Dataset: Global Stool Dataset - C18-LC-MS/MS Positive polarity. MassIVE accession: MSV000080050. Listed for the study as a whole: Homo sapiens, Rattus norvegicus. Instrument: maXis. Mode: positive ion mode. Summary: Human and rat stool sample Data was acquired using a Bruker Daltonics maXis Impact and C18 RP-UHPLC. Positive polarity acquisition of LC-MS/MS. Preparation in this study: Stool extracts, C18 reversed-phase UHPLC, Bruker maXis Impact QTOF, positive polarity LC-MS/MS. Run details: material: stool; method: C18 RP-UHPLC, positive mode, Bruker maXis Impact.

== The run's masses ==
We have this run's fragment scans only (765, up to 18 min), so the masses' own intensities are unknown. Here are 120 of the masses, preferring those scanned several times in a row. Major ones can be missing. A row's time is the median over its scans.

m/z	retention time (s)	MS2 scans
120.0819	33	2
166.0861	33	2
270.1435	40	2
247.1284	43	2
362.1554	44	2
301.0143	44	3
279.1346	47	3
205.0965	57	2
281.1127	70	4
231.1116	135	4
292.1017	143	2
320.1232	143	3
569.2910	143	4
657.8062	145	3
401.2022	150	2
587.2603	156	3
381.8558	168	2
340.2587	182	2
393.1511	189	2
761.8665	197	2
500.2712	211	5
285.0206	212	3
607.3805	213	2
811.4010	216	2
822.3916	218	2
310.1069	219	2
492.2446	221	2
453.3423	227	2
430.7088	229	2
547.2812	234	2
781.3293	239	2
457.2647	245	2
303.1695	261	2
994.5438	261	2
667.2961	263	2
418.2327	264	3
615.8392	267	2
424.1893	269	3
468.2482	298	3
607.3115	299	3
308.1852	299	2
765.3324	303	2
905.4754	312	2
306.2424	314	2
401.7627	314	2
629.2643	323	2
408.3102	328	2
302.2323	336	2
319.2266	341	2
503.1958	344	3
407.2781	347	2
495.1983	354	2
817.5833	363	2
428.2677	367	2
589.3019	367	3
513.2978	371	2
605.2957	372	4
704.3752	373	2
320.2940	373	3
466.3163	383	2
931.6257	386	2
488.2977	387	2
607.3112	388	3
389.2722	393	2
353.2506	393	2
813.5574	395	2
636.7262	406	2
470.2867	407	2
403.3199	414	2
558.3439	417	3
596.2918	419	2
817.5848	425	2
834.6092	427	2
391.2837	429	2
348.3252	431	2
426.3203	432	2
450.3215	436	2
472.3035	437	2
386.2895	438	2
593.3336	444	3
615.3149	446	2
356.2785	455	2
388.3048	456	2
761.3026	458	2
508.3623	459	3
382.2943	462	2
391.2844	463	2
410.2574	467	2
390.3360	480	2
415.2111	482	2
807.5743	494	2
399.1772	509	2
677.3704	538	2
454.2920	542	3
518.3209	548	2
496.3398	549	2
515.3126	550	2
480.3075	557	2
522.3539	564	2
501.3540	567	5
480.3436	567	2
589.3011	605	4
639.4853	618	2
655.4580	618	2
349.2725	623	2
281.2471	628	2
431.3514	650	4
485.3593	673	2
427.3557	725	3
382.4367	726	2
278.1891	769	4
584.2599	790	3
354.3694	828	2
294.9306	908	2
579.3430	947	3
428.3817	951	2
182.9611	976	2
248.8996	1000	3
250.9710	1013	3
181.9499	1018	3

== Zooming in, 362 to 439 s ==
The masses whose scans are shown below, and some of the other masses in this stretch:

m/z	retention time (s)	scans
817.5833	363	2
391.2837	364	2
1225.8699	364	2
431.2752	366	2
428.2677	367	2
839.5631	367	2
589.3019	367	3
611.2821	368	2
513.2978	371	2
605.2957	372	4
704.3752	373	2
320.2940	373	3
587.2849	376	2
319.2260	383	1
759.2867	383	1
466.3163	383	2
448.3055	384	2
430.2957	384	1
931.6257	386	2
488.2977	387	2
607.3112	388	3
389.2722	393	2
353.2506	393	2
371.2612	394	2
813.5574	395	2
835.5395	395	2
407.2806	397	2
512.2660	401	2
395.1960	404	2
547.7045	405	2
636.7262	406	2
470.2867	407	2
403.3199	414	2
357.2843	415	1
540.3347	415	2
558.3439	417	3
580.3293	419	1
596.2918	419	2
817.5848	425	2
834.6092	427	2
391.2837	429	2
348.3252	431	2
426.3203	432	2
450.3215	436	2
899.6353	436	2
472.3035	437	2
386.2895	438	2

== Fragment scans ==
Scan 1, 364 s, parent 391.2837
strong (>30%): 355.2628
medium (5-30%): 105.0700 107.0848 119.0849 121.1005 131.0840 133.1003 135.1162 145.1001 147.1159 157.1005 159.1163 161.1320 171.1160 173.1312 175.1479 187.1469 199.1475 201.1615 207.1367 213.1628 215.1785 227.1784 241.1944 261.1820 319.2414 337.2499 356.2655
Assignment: The ion is C24H39O4+. (p = 1.00). Likely class: Steroids and steroid derivatives.
Assigned peaks:
  m/z 105.0700 C8H9+
  m/z 107.0848 C8H11+
  m/z 119.0849 C9H11+
  m/z 121.1005 C9H13+
  m/z 131.0840 C10H11+
  m/z 133.1003 C10H13+
  m/z 135.1162 C10H15+
  m/z 145.1001 C11H13+
  m/z 147.1159 C11H15+
  m/z 157.1005 C12H13+
  m/z 159.1163 C12H15+
  m/z 161.1320 C12H17+
  m/z 171.1160 C13H15+
  m/z 173.1312 C13H17+
  m/z 175.1479 C13H19+
  m/z 187.1469 C14H19+
  m/z 199.1475 C15H19+
  m/z 207.1367 C13H19O2+
  m/z 213.1628 C16H21+
  m/z 215.1785 C16H23+
  m/z 227.1784 C17H23+
  m/z 241.1944 C18H25+
  m/z 319.2414 C24H31+
  m/z 337.2499 C24H33O+ (loss of 3 H2O)
  m/z 355.2628 C24H35O2+ (loss of 2 H2O)

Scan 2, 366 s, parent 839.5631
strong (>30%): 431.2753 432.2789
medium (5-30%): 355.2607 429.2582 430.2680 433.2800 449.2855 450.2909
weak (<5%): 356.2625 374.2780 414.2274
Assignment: The ion is C48H80NaO10+. (p = 1.00). Likely class: Steroids and steroid derivatives.
Assigned peaks:
  m/z 355.2607 C24H35O2+
  m/z 429.2582 C24H38NaO5+
  m/z 431.2753 C24H40NaO5+
  m/z 449.2855 C24H42NaO6+

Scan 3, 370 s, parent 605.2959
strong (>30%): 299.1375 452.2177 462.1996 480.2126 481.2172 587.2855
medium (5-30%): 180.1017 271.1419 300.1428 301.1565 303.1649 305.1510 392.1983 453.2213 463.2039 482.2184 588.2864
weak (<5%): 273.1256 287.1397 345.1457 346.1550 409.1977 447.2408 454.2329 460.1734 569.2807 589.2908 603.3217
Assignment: C33H41N4O7+; most likely C33H40N4O7 as [M+H]+. No structure assigned. (p = 0.95). Likely class: Tetrapyrroles and derivatives.
Assigned peaks:
  m/z 180.1017 C10H14NO2+
  m/z 271.1419 C16H19N2O2+
  m/z 273.1256 C20H17O+
  m/z 299.1375 C17H19N2O3+
  m/z 301.1565 C22H21O+
  m/z 303.1649 C12H23N4O5+
  m/z 392.1983 C28H26NO+
  m/z 447.2408 C31H31N2O+
  m/z 460.1734 C27H26NO6+
  m/z 462.1996 C26H28N3O5+
  m/z 587.2855 C33H39N4O6+ (loss of H2O)

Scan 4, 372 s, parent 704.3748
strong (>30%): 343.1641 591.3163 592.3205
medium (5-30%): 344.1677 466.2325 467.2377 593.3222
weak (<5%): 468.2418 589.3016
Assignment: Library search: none. Ranked ion formulas (unconfirmed): C36H54N3O11+, score 0.12.

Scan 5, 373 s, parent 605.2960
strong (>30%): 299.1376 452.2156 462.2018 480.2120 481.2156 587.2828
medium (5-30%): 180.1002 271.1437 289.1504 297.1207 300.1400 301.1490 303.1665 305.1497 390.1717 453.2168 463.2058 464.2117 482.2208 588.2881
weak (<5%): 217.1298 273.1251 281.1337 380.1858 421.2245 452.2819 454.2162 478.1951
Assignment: C33H41N4O7+; most likely C33H40N4O7 as [M+H]+. No structure assigned. (p = 0.94). Likely class: Tetrapyrroles and derivatives.
Assigned peaks:
  m/z 180.1002 C10H14NO2+
  m/z 271.1437 C16H19N2O2+
  m/z 297.1207 C17H17N2O3+
  m/z 299.1376 C17H19N2O3+
  m/z 301.1490 C12H21N4O5+
  m/z 421.2245 C29H29N2O+
  m/z 452.2156 C25H30N3O5+
  m/z 478.1951 C26H28N3O6+
  m/z 587.2828 C33H39N4O6+ (loss of H2O)

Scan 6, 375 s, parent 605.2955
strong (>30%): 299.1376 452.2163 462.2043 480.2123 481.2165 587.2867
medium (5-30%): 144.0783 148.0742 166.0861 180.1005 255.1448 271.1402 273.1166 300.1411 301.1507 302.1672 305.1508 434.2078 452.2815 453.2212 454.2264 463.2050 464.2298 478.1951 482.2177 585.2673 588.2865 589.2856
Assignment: C33H41N4O7+; most likely C33H40N4O7 as [M+H]+. No structure assigned. (p = 0.93). Likely class: Tetrapyrroles and derivatives.
Assigned peaks:
  m/z 148.0742 C9H10NO+
  m/z 166.0861 C9H12NO2+
  m/z 180.1005 C10H14NO2+
  m/z 255.1448 C11H19N4O3+
  m/z 271.1402 C13H21NO5+•
  m/z 299.1376 C17H19N2O3+
  m/z 301.1507 C14H23NO6+•
  m/z 305.1508 C19H19N3O+•
  m/z 434.2078 C30H28NO2+
  m/z 452.2163 C25H30N3O5+
  m/z 462.2043 C31H28NO3+
  m/z 464.2298 C30H30N3O2+
  m/z 478.1951 C26H28N3O6+

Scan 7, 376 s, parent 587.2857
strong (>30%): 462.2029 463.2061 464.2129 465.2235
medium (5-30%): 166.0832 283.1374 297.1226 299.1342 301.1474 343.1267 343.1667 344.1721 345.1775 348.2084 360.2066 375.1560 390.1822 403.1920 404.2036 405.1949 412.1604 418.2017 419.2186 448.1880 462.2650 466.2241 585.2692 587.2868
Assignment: C33H39N4O6+; most likely C33H38N4O6 as [M+H]+. No structure assigned. (p = 0.93). Likely class: Tetrapyrroles and derivatives.
Assigned peaks:
  m/z 297.1226 C17H17N2O3+
  m/z 299.1342 C12H19N4O5+
  m/z 343.1267 C18H19N2O5+
  m/z 343.1667 C24H23O2+
  m/z 344.1721 C19H24N2O4+•
  m/z 403.1920 C29H25NO+•
  m/z 405.1949 C28H25N2O+
  m/z 418.2017 C29H26N2O+•
  m/z 448.1880 C30H26NO3+
  m/z 462.2029 C31H28NO3+
  m/z 463.2061 C26H29N3O5+•
  m/z 587.2868 C33H39N4O6+ (precursor)

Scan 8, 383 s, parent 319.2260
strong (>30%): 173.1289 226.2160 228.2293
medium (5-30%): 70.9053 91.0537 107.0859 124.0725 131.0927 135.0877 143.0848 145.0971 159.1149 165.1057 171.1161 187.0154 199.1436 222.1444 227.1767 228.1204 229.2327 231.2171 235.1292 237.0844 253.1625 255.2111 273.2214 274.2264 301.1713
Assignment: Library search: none. Formula: undetermined. By mass alone: 171.1161 C13H15+, 143.0848 C11H11+, 91.0537 C7H7+. Often a marker: 91.0537 (benzyl or tropylium); isomers are possible.

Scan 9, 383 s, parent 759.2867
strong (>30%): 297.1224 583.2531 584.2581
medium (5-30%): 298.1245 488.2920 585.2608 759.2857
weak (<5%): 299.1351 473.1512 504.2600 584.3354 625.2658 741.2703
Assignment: C39H43N4O12+; most likely C39H42N4O12 as [M+H]+. No structure assigned. (p = 0.92). Likely class: Tetrapyrroles and derivatives.
Assigned peaks:
  m/z 297.1224 C17H17N2O3+
  m/z 488.2920 C35H38NO+
  m/z 583.2531 C33H35N4O6+
  m/z 741.2703 C39H41N4O11+ (loss of H2O)
  m/z 759.2857 C39H43N4O12+ (precursor)

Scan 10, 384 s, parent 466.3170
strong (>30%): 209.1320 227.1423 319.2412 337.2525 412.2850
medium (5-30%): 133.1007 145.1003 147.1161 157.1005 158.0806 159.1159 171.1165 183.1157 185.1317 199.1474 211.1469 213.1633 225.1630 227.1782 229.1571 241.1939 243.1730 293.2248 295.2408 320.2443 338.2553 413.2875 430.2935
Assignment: Neutral formula C26H43NO6 ([M+H]+); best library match glycocholic acid, SMILES CC(CCC(=O)NCC(=O)O)C1CCC2C3C(O)CC4CC(O)CCC4(C)C3CC(O)C12C. (Lipids and lipid-like molecules > Steroids and steroid derivatives).
Assigned peaks:
  m/z 133.1007 C10H13+
  m/z 145.1003 C11H13+
  m/z 147.1161 C11H15+
  m/z 157.1005 C12H13+
  m/z 158.0806 C7H12NO3+ (*C(C)CCC(=O)NCC(=O)O)
  m/z 159.1159 C12H15+
  m/z 171.1165 C13H15+
  m/z 183.1157 C14H15+
  m/z 185.1317 C14H17+
  m/z 199.1474 C15H19+
  m/z 209.1320 C16H17+
  m/z 211.1469 C16H19+
  m/z 213.1633 C16H21+
  m/z 225.1630 C17H21+
  m/z 227.1423 C16H19O+
  m/z 227.1782 C17H23+
  m/z 229.1571 C16H21O+
  m/z 241.1939 C18H25+
  m/z 243.1730 C17H23O+
  m/z 319.2412 C24H31+
  m/z 337.2525 C24H33O+

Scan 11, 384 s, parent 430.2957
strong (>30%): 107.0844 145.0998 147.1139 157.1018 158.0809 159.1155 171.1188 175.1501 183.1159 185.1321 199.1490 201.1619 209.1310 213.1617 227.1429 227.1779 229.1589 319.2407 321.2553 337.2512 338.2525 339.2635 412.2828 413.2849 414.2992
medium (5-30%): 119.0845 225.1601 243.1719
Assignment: Comes out with scan 10, and together they fit one molecule, C26H43NO6, as [M+H]+ there and [M+H-2H2O]+ here. So this ion is probably C26H40NO4+.
Assigned peaks:
  m/z 107.0844 C8H11+
  m/z 119.0845 C9H11+
  m/z 145.0998 C11H13+
  m/z 158.0809 C7H12NO3+
  m/z 159.1155 C12H15+
  m/z 183.1159 C14H15+
  m/z 185.1321 C14H17+
  m/z 201.1619 C15H21+
  m/z 209.1310 C16H17+
  m/z 227.1429 C16H19O+
  m/z 227.1779 C17H23+
  m/z 319.2407 C24H31+
  m/z 321.2553 C24H33+
  m/z 337.2512 C24H33O+ (loss of C2H7NO3)
  m/z 412.2828 C26H38NO3+ (loss of H2O)

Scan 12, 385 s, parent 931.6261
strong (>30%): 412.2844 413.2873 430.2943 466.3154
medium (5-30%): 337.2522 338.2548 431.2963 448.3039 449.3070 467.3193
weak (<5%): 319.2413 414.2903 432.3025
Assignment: Comes out with scan 10, and the two masses fit one molecule, C26H43NO6, as [M+H]+ there and [2M+H]+ here. The ion is then C52H87N2O12+.
Assigned peaks:
  m/z 337.2522 C24H33O+
  m/z 412.2844 C26H38NO3+
  m/z 430.2943 C26H40NO4+
  m/z 448.3039 C26H42NO5+
  m/z 466.3154 C26H44NO6+

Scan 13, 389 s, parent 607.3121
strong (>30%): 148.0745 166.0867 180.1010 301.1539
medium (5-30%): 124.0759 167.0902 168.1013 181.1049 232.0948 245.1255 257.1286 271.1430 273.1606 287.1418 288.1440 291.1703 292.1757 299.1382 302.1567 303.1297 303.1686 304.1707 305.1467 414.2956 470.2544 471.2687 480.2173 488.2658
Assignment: C33H43N4O7+; most likely C33H42N4O7 as [M+H]+. No structure assigned. (p = 0.93). Likely class: Tetrapyrroles and derivatives.
Assigned peaks:
  m/z 124.0759 C7H10NO+
  m/z 148.0745 C9H10NO+
  m/z 168.1013 C9H14NO2+
  m/z 180.1010 C10H14NO2+
  m/z 271.1430 C16H19N2O2+
  m/z 287.1418 C21H19O+
  m/z 299.1382 C17H19N2O3+
  m/z 301.1539 C17H21N2O3+
  m/z 303.1686 C17H23N2O3+
  m/z 470.2544 C30H34N2O3+•

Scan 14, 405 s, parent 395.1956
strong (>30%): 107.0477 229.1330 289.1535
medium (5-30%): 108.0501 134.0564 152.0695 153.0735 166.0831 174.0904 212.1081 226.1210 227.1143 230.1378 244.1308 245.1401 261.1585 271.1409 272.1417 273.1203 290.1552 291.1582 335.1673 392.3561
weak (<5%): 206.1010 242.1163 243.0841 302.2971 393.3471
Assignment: C23H27N2O4+; most likely C23H26N2O4 as [M+H]+. No structure assigned. (p = 0.91).
Assigned peaks:
  m/z 107.0477 C7H7O+
  m/z 152.0695 C8H10NO2+
  m/z 174.0904 C11H12NO+
  m/z 226.1210 C15H16NO+
  m/z 229.1330 C14H17N2O+
  m/z 242.1163 C15H16NO2+
  m/z 261.1585 C15H21N2O2+
  m/z 272.1417 C20H18N+
  m/z 289.1535 C16H21N2O3+

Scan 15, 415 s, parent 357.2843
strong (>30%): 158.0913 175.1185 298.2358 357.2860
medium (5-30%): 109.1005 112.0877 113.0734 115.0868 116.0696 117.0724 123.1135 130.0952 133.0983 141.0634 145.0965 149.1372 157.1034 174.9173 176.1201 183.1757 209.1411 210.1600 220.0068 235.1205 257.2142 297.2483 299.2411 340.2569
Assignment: Tentatively Arg-C12:0, CCCCCCCCCCCC(=O)NC(CCCNC(=N)N)C(=O)O or a related isomer (C18H36N4O3, [M+H]+). (p = 0.60). Likely class: Carboxylic acids and derivatives.
Assigned peaks:
  m/z 109.1005 C8H13+
  m/z 115.0868 C5H11N2O+
  m/z 116.0696 C5H10NO2+
  m/z 145.0965 C6H13N2O2+
  m/z 158.0913 C6H12N3O2+
  m/z 175.1185 C6H15N4O2+
  m/z 210.1600 C11H20N3O+
  m/z 298.2358 C17H32NO3+ (loss of CH5N3)
  m/z 340.2569 C18H34N3O3+ (loss of NH3)
  m/z 357.2860 C18H37N4O3+ (precursor)

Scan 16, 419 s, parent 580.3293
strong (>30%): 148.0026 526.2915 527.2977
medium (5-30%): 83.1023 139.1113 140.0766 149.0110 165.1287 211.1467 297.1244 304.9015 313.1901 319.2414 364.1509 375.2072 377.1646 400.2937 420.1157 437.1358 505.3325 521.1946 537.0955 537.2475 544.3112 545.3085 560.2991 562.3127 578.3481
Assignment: C29H51NNaO7S+; most likely C29H51NO7S as [M+Na]+. No structure assigned. (p = 0.75). Likely class: Steroids and steroid derivatives. Another ion of the same compound would help confirm this.
Assigned peaks:
  m/z 139.1113 C9H15O+
  m/z 211.1467 C16H19+
  m/z 319.2414 C19H36NaS+
  m/z 527.2977 C26H48NaO7S+ (loss of C3H3N)
  m/z 562.3127 C29H49NNaO6S+ (loss of H2O)

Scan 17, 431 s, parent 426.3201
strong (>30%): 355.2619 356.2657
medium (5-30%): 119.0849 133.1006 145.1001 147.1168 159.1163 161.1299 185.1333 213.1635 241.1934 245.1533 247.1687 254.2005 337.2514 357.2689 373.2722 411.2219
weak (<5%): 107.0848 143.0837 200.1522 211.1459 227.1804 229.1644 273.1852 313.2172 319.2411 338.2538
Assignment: The ion is C24H44NO5+. Another ion of the same compound would help confirm this. (p = 0.94).
Assigned peaks:
  m/z 119.0849 C9H11+
  m/z 133.1006 C10H13+
  m/z 145.1001 C11H13+
  m/z 147.1168 C11H15+
  m/z 159.1163 C12H15+
  m/z 213.1635 C16H21+
  m/z 337.2514 C24H33O+
  m/z 355.2619 C24H35O2+
  m/z 373.2722 C24H37O3+ (loss of 2 H2O + NH3)

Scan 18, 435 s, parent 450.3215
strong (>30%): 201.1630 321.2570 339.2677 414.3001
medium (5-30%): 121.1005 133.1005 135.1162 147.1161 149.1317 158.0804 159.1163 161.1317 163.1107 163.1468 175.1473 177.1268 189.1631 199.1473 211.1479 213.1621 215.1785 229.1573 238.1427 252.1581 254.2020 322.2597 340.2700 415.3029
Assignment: The ion is C26H44NO5+. (p = 1.00). Likely class: Steroids and steroid derivatives. May be an in-source fragment.
Assigned peaks:
  m/z 121.1005 C9H13+
  m/z 133.1005 C10H13+
  m/z 135.1162 C10H15+
  m/z 147.1161 C11H15+
  m/z 149.1317 C11H17+
  m/z 158.0804 C7H12NO3+
  m/z 159.1163 C12H15+
  m/z 161.1317 C12H17+
  m/z 163.1107 C11H15O+
  m/z 163.1468 C12H19+
  m/z 175.1473 C13H19+
  m/z 177.1268 C12H17O+
  m/z 189.1631 C14H21+
  m/z 199.1473 C15H19+
  m/z 201.1630 C15H21+
  m/z 211.1479 C16H19+
  m/z 213.1621 C16H21+
  m/z 215.1785 C16H23+
  m/z 229.1573 C16H21O+
  m/z 238.1427 C13H20NO3+
  m/z 252.1581 C14H22NO3+
  m/z 321.2570 C24H33+
  m/z 339.2677 C24H35O+
  m/z 414.3001 C26H40NO3+ (loss of 2 H2O)

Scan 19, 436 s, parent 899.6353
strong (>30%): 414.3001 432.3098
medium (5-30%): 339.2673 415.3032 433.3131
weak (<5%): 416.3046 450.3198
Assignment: The ion is C52H87N2O10+. (p = 1.00). Likely class: Steroids and steroid derivatives.
Assigned peaks:
  m/z 339.2673 C24H35O+
  m/z 414.3001 C26H40NO3+
  m/z 432.3098 C26H42NO4+
  m/z 450.3198 C26H44NO5+

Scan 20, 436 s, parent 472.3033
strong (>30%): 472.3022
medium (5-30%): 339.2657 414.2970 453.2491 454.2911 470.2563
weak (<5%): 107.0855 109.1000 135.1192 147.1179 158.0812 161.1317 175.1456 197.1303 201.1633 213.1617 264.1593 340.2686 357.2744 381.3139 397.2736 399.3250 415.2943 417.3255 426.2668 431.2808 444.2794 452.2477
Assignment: Tentatively Glycohyodeoxycholic acid, CC(CCC(=O)NCC(=O)O)C1CCC2C3CC(O)C4CC(O)CCC4(C)C3CCC12C or a related isomer (C26H43NO5, [M+Na]+).

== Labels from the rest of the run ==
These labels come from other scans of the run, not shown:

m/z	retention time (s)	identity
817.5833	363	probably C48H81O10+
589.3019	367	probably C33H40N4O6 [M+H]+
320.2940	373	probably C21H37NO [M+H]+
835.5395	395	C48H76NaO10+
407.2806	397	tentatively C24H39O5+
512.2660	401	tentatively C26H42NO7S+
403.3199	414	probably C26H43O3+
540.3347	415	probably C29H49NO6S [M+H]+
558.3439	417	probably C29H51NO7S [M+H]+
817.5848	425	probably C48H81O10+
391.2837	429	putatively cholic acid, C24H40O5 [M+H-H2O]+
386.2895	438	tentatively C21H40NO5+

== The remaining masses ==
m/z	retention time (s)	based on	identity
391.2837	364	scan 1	C24H39O4+
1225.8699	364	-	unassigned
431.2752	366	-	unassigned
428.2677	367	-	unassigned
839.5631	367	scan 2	C48H80NaO10+
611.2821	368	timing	probably [M+Na]+ of the molecule that gives 589.3019 (C33H40N4O6)
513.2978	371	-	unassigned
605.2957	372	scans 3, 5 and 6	probably C33H40N4O7 [M+H]+
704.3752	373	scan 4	unassigned
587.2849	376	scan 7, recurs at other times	probably C33H38N4O6 [M+H]+ (perhaps background, or a peak's tail)
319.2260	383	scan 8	unassigned
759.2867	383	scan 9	probably C39H42N4O12 [M+H]+
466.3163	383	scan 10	putatively glycocholic acid, C26H43NO6 [M+H]+
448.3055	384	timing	probably [M+H-H2O]+ of the molecule that gives 466.3163 (putatively glycocholic acid)
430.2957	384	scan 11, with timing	probably [M+H-2H2O]+ of the molecule that gives 466.3163 (putatively glycocholic acid)
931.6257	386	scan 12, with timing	probably [2M+H]+ of the molecule that gives 466.3163 (putatively glycocholic acid)
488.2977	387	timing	probably [M+Na]+ of the molecule that gives 466.3163 (putatively glycocholic acid)
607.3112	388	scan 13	probably C33H42N4O7 [M+H]+
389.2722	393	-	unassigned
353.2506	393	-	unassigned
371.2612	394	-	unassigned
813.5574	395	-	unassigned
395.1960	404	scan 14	probably C23H26N2O4 [M+H]+
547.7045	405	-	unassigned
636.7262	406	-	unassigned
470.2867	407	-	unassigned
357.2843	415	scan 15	tentatively Arg-C12:0 or an isomer, C18H36N4O3 [M+H]+
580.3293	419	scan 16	probably C29H51NO7S [M+Na]+
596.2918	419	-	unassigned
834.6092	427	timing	probably [2M+NH4]+ of the molecule that gives 391.2837 (putatively cholic acid)
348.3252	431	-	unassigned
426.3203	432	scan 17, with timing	probably [M+NH4]+ of the molecule that gives 391.2837 (putatively cholic acid)
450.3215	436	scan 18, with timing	probably [M+H]+ of the molecule that gives 472.3035 (tentatively Glycohyodeoxycholic acid or an isomer)
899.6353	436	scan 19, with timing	probably [2M+H]+ of the molecule that gives 472.3035 (tentatively Glycohyodeoxycholic acid or an isomer)
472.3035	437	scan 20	tentatively Glycohyodeoxycholic acid or an isomer, C26H43NO5 [M+Na]+

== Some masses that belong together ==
- At 367 s, 2 masses probably come from one molecule, C33H40N4O6: 589.3019 [M+H]+ and 611.2821 [M+Na]+.
- At 383 s, 5 masses probably come from one molecule, putatively glycocholic acid (C26H43NO6): 466.3163 [M+H]+, 488.2977 [M+Na]+, 448.3055 [M+H-H2O]+, 430.2957 [M+H-2H2O]+ and 931.6257 [2M+H]+.
- At 429 s, 3 masses probably come from one molecule, putatively cholic acid (C24H40O5): 391.2837 [M+H-H2O]+, 426.3203 [M+NH4]+ and 834.6092 [2M+NH4]+.
- At 437 s, 3 masses probably come from one molecule, tentatively Glycohyodeoxycholic acid or an isomer (C26H43NO5): 472.3035 [M+Na]+, 450.3215 [M+H]+ and 899.6353 [2M+H]+.